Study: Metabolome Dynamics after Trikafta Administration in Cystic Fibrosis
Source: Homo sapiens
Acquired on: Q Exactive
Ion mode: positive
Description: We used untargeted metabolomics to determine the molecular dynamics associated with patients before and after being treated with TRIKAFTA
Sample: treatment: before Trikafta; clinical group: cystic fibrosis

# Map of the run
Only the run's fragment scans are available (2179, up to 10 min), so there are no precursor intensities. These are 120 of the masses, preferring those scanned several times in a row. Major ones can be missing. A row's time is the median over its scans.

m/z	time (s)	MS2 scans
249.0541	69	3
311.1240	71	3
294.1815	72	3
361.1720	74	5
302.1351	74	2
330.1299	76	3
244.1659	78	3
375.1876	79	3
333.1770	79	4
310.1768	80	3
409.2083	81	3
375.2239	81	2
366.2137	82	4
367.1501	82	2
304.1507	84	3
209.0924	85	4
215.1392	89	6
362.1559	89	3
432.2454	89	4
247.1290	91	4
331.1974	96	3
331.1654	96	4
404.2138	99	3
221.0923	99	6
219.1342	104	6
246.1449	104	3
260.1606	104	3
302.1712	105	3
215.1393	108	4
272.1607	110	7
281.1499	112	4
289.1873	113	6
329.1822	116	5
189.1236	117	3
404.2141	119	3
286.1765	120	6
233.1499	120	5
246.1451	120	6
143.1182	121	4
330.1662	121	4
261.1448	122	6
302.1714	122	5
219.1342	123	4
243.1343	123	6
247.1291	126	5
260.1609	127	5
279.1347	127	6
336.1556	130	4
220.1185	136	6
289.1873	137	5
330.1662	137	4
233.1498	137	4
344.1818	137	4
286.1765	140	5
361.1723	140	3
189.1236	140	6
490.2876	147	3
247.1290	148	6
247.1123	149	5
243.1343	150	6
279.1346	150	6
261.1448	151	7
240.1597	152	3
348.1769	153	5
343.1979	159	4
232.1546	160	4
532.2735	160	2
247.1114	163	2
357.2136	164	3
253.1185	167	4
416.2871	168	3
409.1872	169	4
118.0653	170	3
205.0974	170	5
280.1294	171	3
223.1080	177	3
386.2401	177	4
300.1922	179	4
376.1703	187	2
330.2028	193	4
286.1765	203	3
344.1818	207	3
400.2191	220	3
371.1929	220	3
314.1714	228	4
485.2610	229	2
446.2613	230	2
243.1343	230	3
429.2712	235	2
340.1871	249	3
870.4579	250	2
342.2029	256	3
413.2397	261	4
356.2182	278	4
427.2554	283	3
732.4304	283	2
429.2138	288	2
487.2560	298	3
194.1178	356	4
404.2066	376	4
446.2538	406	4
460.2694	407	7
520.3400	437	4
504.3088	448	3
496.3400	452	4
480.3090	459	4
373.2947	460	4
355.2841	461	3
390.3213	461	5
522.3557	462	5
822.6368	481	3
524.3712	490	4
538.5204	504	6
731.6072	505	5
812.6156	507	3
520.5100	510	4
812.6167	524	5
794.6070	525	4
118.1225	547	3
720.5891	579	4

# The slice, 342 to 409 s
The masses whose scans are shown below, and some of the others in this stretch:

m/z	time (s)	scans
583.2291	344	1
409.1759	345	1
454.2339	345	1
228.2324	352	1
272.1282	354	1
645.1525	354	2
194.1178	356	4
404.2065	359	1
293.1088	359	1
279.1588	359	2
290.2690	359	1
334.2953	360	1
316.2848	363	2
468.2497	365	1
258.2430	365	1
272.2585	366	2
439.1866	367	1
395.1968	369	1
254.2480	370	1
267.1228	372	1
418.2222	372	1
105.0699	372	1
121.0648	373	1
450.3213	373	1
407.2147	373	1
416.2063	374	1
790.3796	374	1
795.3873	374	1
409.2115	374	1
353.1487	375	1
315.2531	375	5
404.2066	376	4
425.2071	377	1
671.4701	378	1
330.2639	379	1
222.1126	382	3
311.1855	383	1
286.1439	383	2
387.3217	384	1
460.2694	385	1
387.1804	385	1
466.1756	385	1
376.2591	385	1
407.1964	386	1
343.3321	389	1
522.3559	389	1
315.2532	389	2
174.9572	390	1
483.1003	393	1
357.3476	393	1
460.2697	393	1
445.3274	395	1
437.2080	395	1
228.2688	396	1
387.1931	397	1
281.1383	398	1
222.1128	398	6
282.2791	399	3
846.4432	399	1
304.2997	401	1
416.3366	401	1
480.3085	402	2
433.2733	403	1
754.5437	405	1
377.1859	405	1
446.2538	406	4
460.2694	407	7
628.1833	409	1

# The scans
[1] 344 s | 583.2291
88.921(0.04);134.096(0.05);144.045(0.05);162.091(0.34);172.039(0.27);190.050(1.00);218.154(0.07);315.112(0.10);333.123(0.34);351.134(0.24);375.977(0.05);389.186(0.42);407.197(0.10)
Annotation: Small ions: 134.096 C9H12N+. Ranked ion formulas (unconfirmed): C30H35N2O10+ 0.27. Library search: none.

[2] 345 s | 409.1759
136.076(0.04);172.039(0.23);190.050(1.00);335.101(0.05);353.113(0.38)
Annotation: Tentative composition C23H25N2O5+.
Peak assignments:
  136.076 C8H10NO+
  172.039 C10H6NO2+
  190.050 C10H8NO3+
  353.113 C19H17N2O5+ (loss of C4H8)

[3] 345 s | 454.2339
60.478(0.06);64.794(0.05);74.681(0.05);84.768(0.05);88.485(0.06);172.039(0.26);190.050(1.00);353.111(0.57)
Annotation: Ion C25H32N3O5+, likely [M+H]+ of C25H31N3O5; structure open.
Peak assignments:
  172.039 C10H6NO2+
  190.050 C10H8NO3+

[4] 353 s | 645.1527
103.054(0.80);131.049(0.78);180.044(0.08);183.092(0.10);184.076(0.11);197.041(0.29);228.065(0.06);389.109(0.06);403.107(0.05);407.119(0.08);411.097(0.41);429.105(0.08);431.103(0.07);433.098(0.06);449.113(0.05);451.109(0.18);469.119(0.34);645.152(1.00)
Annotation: Losses from the precursor: C6H8O6 to 469.119. Small ions: 103.054 C8H7+. Ranked ion formulas (unconfirmed): C24H29N4O17+ 0.13. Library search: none.

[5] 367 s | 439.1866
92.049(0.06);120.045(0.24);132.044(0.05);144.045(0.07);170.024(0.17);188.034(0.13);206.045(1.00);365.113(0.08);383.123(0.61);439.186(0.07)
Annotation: Tentative composition C24H27N2O6+. Class: Benzene and substituted derivatives.
Peak assignments:
  92.049 C6H6N+
  120.045 C7H6NO+
  132.044 C8H6NO+
  144.045 C9H6NO+
  188.034 C10H6NO3+
  206.045 C10H8NO4+
  365.113 C20H17N2O5+ (loss of C4H10O)
  383.123 C20H19N2O6+ (loss of C4H8)
  439.186 C24H27N2O6+ (precursor)

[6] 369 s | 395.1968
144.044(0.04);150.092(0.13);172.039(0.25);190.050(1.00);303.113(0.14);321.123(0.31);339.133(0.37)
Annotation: Ion C23H27N2O4+, likely [M+H]+ of C23H26N2O4; structure open.
Peak assignments:
  144.044 C9H6NO+
  150.092 C9H12NO+
  172.039 C10H6NO2+
  190.050 C10H8NO3+
  321.123 C19H17N2O3+ (loss of C4H10O)
  339.133 C19H19N2O4+ (loss of C4H8)

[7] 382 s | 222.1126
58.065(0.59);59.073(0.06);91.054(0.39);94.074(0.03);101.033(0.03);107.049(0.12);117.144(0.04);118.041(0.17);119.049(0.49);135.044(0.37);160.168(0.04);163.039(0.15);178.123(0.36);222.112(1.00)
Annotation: Ion formula C12H16NO3+; adduct and structure open.
Peak assignments:
  58.065 C3H8N+
  91.054 C7H7+
  107.049 C7H7O+
  118.041 C8H6O+•
  119.049 C8H7O+
  135.044 C8H7O2+ (loss of C4H9NO)
  163.039 C9H7O3+ (loss of C3H9N)
  178.123 C11H16NO+ (loss of CO2)
  222.112 C12H16NO3+ (precursor)

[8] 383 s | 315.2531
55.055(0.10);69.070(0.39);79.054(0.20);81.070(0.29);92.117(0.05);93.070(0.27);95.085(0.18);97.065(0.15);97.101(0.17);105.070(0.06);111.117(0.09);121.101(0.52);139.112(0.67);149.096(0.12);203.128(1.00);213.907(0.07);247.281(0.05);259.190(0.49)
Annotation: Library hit: Dibutyl sebacate; C18H34O4; [M+H]+; CCCCOC(=O)CCCCCCCCC(=O)OCCCC. Compound class: Lipids and lipid-like molecules > Fatty Acyls.
Peak assignments:
  55.055 C4H7+
  69.070 C5H9+
  79.054 C6H7+
  81.070 C6H9+
  93.070 C7H9+
  95.085 C7H11+
  97.065 C6H9O+
  97.101 C7H13+
  105.070 C8H9+
  111.117 C8H15+
  121.101 C9H13+
  139.112 C9H15O+
  149.096 C10H13O+
  203.128 C10H19O4+
  259.190 C14H27O4+ (loss of C4H8)

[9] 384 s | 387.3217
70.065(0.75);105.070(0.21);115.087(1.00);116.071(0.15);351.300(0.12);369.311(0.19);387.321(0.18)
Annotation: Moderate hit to 3-hydroxyhexadecanoyl ornithine, CCCCCCCCCCCCCC(O)CC(=O)NC(CCCN)C(=O)O; C21H42N2O4 as [M+H]+. The formula is firmer than the structure. Branching and double-bond position are not determined by this spectrum.
Peak assignments:
  70.065 C4H8N+
  115.087 C5H11N2O+
  116.071 C5H10NO2+
  351.300 C21H39N2O2+ (loss of 2 H2O)
  369.311 C21H41N2O3+ (loss of H2O)
  387.321 C21H43N2O4+ (precursor)

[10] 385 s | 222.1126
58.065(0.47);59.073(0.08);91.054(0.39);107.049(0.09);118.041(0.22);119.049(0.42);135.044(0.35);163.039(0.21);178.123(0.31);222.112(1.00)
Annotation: Ion formula C12H16NO3+; adduct and structure open.
Peak assignments:
  58.065 C3H8N+
  91.054 C7H7+
  107.049 C7H7O+
  118.041 C8H6O+•
  119.049 C8H7O+
  135.044 C8H7O2+ (loss of C4H9NO)
  163.039 C9H7O3+ (loss of C3H9N)
  178.123 C11H16NO+ (loss of CO2)
  222.112 C12H16NO3+ (precursor)

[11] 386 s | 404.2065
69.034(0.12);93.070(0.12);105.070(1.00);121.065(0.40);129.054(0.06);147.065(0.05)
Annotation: Ion C22H30NO6+, likely [M+NH4]+ of C22H26O6; structure open.
Possible structures for C22H26O6 [M+NH4]+ (probability):
  Cc1ccc(C2OC3COC(c4ccc(C)cc4)OC3C(C(O)CO)O2)cc1: 0.47
  Cc1ccc(C2OCC(C(O)C(O)C3COC(c4ccc(C)cc4)O3)O2)cc1: 0.09
  Cc1ccccc1C1OC2COC(c3ccccc3C)OC2C(C(O)CO)O1: 0.04
  Cc1ccc(C2OCC(C3OC(c4ccc(C)cc4)OC3C(O)CO)O2)cc1: 0.03
  not listed: 0.37
Peak assignments:
  69.034 C4H5O+
  93.070 C7H9+
  105.070 C8H9+
  121.065 C8H9O+
  129.054 C6H9O3+
  147.065 C6H11O4+

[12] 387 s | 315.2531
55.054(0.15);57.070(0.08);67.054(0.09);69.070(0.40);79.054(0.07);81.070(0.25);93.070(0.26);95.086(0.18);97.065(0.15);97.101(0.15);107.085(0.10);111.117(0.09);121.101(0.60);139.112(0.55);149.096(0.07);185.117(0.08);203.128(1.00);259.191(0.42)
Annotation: [M+H]+ of Dibutyl sebacate (C18H34O4); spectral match. CCCCOC(=O)CCCCCCCCC(=O)OCCCC.
Peak assignments:
  55.054 C4H7+
  57.070 C4H9+
  67.054 C5H7+
  69.070 C5H9+
  79.054 C6H7+
  81.070 C6H9+
  93.070 C7H9+
  95.086 C7H11+
  97.065 C6H9O+
  97.101 C7H13+
  107.085 C8H11+
  111.117 C8H15+
  121.101 C9H13+
  139.112 C9H15O+
  149.096 C10H13O+
  185.117 C10H17O3+
  203.128 C10H19O4+
  259.191 C14H27O4+ (loss of C4H8)

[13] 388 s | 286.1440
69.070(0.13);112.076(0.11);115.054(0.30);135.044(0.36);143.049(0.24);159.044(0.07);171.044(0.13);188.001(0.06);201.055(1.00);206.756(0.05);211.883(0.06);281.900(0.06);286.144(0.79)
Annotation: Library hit: Piperine; C17H19NO3; [M+H]+; O=C(C=CC=Cc1ccc2c(c1)OCO2)N1CCCCC1.
Peak assignments:
  69.070 C5H9+
  112.076 C6H10NO+
  115.054 C9H7+
  135.044 C8H7O2+
  143.049 C10H7O+
  159.044 C10H7O2+
  171.044 C11H7O2+
  201.055 C12H9O3+ (loss of C5H11N)
  286.144 C17H20NO3+ (precursor)

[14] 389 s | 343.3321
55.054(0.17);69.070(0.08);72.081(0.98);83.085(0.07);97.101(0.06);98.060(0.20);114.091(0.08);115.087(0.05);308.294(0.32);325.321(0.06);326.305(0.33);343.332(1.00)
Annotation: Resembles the [M+H]+ spectrum of 3-hydroxylauroyl putrescine (CCCCCCCCCC(O)CC(=O)NCCCCN, m/z 287.2693); the precursor differs by +C4H8. Ion C20H43N2O2+, neutral C20H42N2O2. Probably C4H8 more (longer chain); the site is not known. The scaffold is a hypothesis.
Peak assignments:
  55.054 C4H7+
  69.070 C5H9+
  72.081 C4H10N+
  83.085 C6H11+
  97.101 C7H13+
  98.060 C5H8NO+
  114.091 C6H12NO+
  115.087 C5H11N2O+
  308.294 C20H38NO+ (loss of H2O + NH3)
  325.321 C20H41N2O+ (loss of H2O)
  326.305 C20H40NO2+ (loss of NH3)
  343.332 C20H43N2O2+ (precursor)

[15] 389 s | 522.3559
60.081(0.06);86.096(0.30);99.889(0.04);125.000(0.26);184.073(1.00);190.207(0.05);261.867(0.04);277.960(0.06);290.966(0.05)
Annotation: Ion formula C26H53NO7P+; adduct and structure open. Class: Glycerophospholipids.
Peak assignments:
  60.081 C3H10N+
  86.096 C5H12N+
  125.000 C2H6O4P+
  184.073 C5H15NO4P+

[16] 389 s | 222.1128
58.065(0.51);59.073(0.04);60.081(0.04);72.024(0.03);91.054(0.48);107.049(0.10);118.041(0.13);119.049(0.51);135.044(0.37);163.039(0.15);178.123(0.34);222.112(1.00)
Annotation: Ion formula C12H16NO3+; adduct and structure open.
Peak assignments:
  58.065 C3H8N+
  60.081 C3H10N+
  91.054 C7H7+
  107.049 C7H7O+
  118.041 C8H6O+•
  119.049 C8H7O+
  135.044 C8H7O2+ (loss of C4H9NO)
  163.039 C9H7O3+ (loss of C3H9N)
  178.123 C11H16NO+ (loss of CO2)
  222.112 C12H16NO3+ (precursor)

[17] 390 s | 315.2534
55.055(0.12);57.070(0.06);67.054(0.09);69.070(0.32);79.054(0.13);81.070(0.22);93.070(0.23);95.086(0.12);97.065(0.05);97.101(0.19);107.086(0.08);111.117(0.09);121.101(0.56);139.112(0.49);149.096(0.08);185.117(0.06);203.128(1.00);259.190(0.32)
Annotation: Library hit: Dibutyl sebacate; C18H34O4; [M+H]+; CCCCOC(=O)CCCCCCCCC(=O)OCCCC.
Peak assignments:
  55.055 C4H7+
  57.070 C4H9+
  67.054 C5H7+
  69.070 C5H9+
  79.054 C6H7+
  81.070 C6H9+
  93.070 C7H9+
  95.086 C7H11+
  97.065 C6H9O+
  97.101 C7H13+
  107.086 C8H11+
  111.117 C8H15+
  121.101 C9H13+
  139.112 C9H15O+
  149.096 C10H13O+
  185.117 C10H17O3+
  203.128 C10H19O4+
  259.190 C14H27O4+ (loss of C4H8)

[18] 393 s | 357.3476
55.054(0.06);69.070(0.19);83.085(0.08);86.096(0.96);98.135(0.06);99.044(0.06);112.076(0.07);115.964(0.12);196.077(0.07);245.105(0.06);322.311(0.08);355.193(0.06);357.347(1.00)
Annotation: Ion C21H45N2O2+, likely [M+H]+ of C21H44N2O2; structure open. Class: Fatty Acyls.
Possible structures for C21H44N2O2 [M+H]+ (probability):
  CCCCCCCCCCCCCC(O)CC(=O)NCCCCCN (in silico): 0.22
  not listed: 0.78
Peak assignments:
  55.054 C4H7+
  69.070 C5H9+
  83.085 C6H11+
  86.096 C5H12N+
  99.044 C5H7O2+
  112.076 C6H10NO+
  322.311 C21H40NO+ (loss of H2O + NH3)
  357.347 C21H45N2O2+ (precursor)

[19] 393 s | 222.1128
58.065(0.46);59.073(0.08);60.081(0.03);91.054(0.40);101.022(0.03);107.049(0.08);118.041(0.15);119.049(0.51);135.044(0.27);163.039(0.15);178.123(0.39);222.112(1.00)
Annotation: Ion formula C12H16NO3+; adduct and structure open.
Peak assignments:
  58.065 C3H8N+
  60.081 C3H10N+
  91.054 C7H7+
  107.049 C7H7O+
  118.041 C8H6O+•
  119.049 C8H7O+
  135.044 C8H7O2+ (loss of C4H9NO)
  163.039 C9H7O3+ (loss of C3H9N)
  178.123 C11H16NO+ (loss of CO2)
  222.112 C12H16NO3+ (precursor)

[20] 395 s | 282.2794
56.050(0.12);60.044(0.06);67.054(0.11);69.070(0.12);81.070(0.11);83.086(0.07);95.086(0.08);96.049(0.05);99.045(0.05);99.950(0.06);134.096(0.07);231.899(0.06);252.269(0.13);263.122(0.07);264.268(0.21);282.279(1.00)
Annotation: Ion formula C18H36NO+; adduct and structure open.
Peak assignments:
  56.050 C3H6N+
  60.044 C2H6NO+
  67.054 C5H7+
  69.070 C5H9+
  81.070 C6H9+
  83.086 C6H11+
  95.086 C7H11+
  252.269 C17H34N+ (loss of CH2O)
  264.268 C18H34N+ (loss of H2O)
  282.279 C18H36NO+ (precursor)

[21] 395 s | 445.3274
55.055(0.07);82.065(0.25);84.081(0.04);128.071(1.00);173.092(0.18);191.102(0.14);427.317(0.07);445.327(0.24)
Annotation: Tentative composition C23H45N2O6+.
Peak assignments:
  55.055 C4H7+
  82.065 C5H8N+
  84.081 C5H10N+
  128.071 C6H10NO2+
  173.092 C7H13N2O3+
  191.102 C7H15N2O4+
  427.317 C23H43N2O5+ (loss of H2O)
  445.327 C23H45N2O6+ (precursor)

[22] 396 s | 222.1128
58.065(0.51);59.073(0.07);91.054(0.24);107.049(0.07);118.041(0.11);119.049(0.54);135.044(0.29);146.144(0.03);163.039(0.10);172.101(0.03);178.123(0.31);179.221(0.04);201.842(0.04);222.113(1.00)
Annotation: Ion formula C12H16NO3+; adduct and structure open.
Peak assignments:
  58.065 C3H8N+
  91.054 C7H7+
  107.049 C7H7O+
  118.041 C8H6O+•
  119.049 C8H7O+
  135.044 C8H7O2+ (loss of C4H9NO)
  163.039 C9H7O3+ (loss of C3H9N)
  178.123 C11H16NO+ (loss of CO2)
  222.113 C12H16NO3+ (precursor)

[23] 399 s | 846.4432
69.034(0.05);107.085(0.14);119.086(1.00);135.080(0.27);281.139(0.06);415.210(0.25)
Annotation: Small ions: 135.080 C9H11O+, 119.086 C9H11+, 107.085 C8H11+. No formula scored well. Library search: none.

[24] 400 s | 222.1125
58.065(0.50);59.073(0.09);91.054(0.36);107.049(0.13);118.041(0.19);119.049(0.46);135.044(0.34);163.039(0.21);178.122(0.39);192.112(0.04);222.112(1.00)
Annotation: Ion formula C12H16NO3+; adduct and structure open.
Peak assignments:
  58.065 C3H8N+
  91.054 C7H7+
  107.049 C7H7O+
  118.041 C8H6O+•
  119.049 C8H7O+
  135.044 C8H7O2+ (loss of C4H9NO)
  163.039 C9H7O3+ (loss of C3H9N)
  178.122 C11H16NO+ (loss of CO2)
  222.112 C12H16NO3+ (precursor)

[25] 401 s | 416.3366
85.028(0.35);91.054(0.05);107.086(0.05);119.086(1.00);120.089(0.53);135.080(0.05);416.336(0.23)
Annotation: Ion formula C23H46NO5+; adduct and structure open. A better scan would help confirm this.
Peak assignments:
  85.028 C4H5O2+
  91.054 C7H7+
  107.086 C8H11+
  119.086 C9H11+
  135.080 C9H11O+
  416.336 C23H46NO5+ (precursor)

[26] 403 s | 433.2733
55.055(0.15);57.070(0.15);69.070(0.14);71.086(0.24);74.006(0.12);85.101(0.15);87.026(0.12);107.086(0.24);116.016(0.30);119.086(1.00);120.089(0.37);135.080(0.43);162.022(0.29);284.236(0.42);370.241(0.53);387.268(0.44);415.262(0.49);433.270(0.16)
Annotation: Tentative composition C21H41N2O5S+.
Peak assignments:
  55.055 C4H7+
  57.070 C4H9+
  69.070 C5H9+
  71.086 C5H11+
  74.006 C2H4NS+
  85.101 C6H13+
  87.026 C4H7S+
  107.086 C8H11+
  116.016 C4H6NOS+
  119.086 C9H11+
  135.080 C9H11O+
  162.022 C5H8NO3S+
  284.236 C20H30N+
  370.241 C20H36NO3S+ (loss of CH5NO2)
  387.268 C20H39N2O3S+ (loss of CH2O2)
  415.262 C21H39N2O4S+ (loss of H2O)
  433.270 C21H41N2O5S+ (precursor)

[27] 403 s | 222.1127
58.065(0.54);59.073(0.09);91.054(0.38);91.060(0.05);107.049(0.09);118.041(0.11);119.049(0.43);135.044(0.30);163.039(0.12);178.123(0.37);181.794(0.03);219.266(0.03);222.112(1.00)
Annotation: Ion formula C12H16NO3+; adduct and structure open.
Peak assignments:
  58.065 C3H8N+
  91.054 C7H7+
  107.049 C7H7O+
  118.041 C8H6O+•
  119.049 C8H7O+
  135.044 C8H7O2+ (loss of C4H9NO)
  163.039 C9H7O3+ (loss of C3H9N)
  178.123 C11H16NO+ (loss of CO2)
  222.112 C12H16NO3+ (precursor)

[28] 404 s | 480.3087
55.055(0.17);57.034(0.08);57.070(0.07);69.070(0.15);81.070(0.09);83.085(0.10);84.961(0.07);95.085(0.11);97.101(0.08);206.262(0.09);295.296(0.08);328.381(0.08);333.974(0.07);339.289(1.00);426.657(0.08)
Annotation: LPE 18:1, C23H46NO7P, [M+H]+; lysophosphatidylethanolamine by its class-specific fragments.
Peak assignments:
  55.055 C4H7+
  57.034 C3H5O+
  57.070 C4H9+
  69.070 C5H9+
  81.070 C6H9+
  83.085 C6H11+
  95.085 C7H11+
  97.101 C7H13+
  339.289 C21H39O3+

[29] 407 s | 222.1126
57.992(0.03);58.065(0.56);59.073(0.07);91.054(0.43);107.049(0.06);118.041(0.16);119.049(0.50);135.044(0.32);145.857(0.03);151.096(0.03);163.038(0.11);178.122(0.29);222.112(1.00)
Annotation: Ion formula C12H16NO3+; adduct and structure open.
Peak assignments:
  57.992 CNO2+
  58.065 C3H8N+
  91.054 C7H7+
  107.049 C7H7O+
  118.041 C8H6O+•
  119.049 C8H7O+
  135.044 C8H7O2+ (loss of C4H9NO)
  163.038 C9H7O3+ (loss of C3H9N)
  178.122 C11H16NO+ (loss of CO2)
  222.112 C12H16NO3+ (precursor)

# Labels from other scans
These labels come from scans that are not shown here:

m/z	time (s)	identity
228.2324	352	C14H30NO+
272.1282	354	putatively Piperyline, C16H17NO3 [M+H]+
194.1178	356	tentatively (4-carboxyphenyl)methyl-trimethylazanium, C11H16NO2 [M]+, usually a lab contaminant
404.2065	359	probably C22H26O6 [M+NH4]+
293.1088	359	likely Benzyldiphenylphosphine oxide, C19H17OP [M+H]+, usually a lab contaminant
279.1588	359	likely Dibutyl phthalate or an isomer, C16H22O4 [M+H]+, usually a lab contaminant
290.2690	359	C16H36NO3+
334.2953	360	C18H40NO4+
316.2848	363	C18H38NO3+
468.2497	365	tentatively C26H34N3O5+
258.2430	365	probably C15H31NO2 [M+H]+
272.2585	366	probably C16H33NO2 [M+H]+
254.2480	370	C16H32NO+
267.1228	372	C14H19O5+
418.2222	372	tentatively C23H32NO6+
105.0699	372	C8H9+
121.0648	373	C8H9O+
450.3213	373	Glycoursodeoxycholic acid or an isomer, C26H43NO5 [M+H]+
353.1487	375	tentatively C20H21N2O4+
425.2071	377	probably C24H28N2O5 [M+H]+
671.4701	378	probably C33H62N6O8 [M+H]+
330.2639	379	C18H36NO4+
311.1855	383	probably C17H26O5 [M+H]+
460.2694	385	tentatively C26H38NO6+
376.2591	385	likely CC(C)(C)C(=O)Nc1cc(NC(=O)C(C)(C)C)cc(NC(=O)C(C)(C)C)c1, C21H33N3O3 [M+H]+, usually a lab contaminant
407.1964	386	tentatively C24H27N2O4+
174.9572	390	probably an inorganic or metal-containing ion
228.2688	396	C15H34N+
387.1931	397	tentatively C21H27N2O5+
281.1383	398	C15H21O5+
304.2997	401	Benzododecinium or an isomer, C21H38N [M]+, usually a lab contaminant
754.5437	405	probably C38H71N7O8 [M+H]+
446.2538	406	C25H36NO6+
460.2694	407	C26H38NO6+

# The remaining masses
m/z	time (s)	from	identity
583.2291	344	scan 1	unknown
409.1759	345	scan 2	tentatively C23H25N2O5+
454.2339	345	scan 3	probably C25H31N3O5 [M+H]+
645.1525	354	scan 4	unknown
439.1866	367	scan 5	tentatively C24H27N2O6+
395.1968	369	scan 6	probably C23H26N2O4 [M+H]+
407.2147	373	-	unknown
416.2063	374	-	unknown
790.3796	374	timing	probably [2M+NH4]+ of the molecule that gives 404.2066 (C22H26O6)
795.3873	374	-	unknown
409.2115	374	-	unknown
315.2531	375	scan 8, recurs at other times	putatively Dibutyl sebacate, C18H34O4 [M+H]+, usually a lab contaminant (perhaps background, or a peak's tail)
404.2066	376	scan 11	probably C22H26O6 [M+NH4]+
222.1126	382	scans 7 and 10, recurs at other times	C12H16NO3+ (perhaps background, or a peak's tail)
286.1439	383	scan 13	putatively Piperine, C17H19NO3 [M+H]+
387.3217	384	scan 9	tentatively 3-hydroxyhexadecanoyl ornithine or an isomer, C21H42N2O4 [M+H]+
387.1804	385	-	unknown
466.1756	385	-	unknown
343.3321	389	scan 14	probably C20H42N2O2 [M+H]+
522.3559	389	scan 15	C26H53NO7P+
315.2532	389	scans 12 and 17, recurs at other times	putatively Dibutyl sebacate, C18H34O4 [M+H]+, usually a lab contaminant (perhaps background, or a peak's tail)
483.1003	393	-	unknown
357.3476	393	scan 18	probably C21H44N2O2 [M+H]+
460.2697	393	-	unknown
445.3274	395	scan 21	tentatively C23H45N2O6+
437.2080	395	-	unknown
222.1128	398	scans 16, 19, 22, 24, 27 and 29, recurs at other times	C12H16NO3+ (perhaps background, or a peak's tail)
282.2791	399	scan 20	C18H36NO+
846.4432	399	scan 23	unknown
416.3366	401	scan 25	probably C23H46NO5+
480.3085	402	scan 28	LPE 18:1, C23H46NO7P [M+H]+
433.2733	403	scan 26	tentatively C21H41N2O5S+
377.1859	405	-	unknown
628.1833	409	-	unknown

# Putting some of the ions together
- At 376 s, 2 masses probably come from one molecule, C22H26O6: 404.2066 [M+NH4]+ and 790.3796 [2M+NH4]+.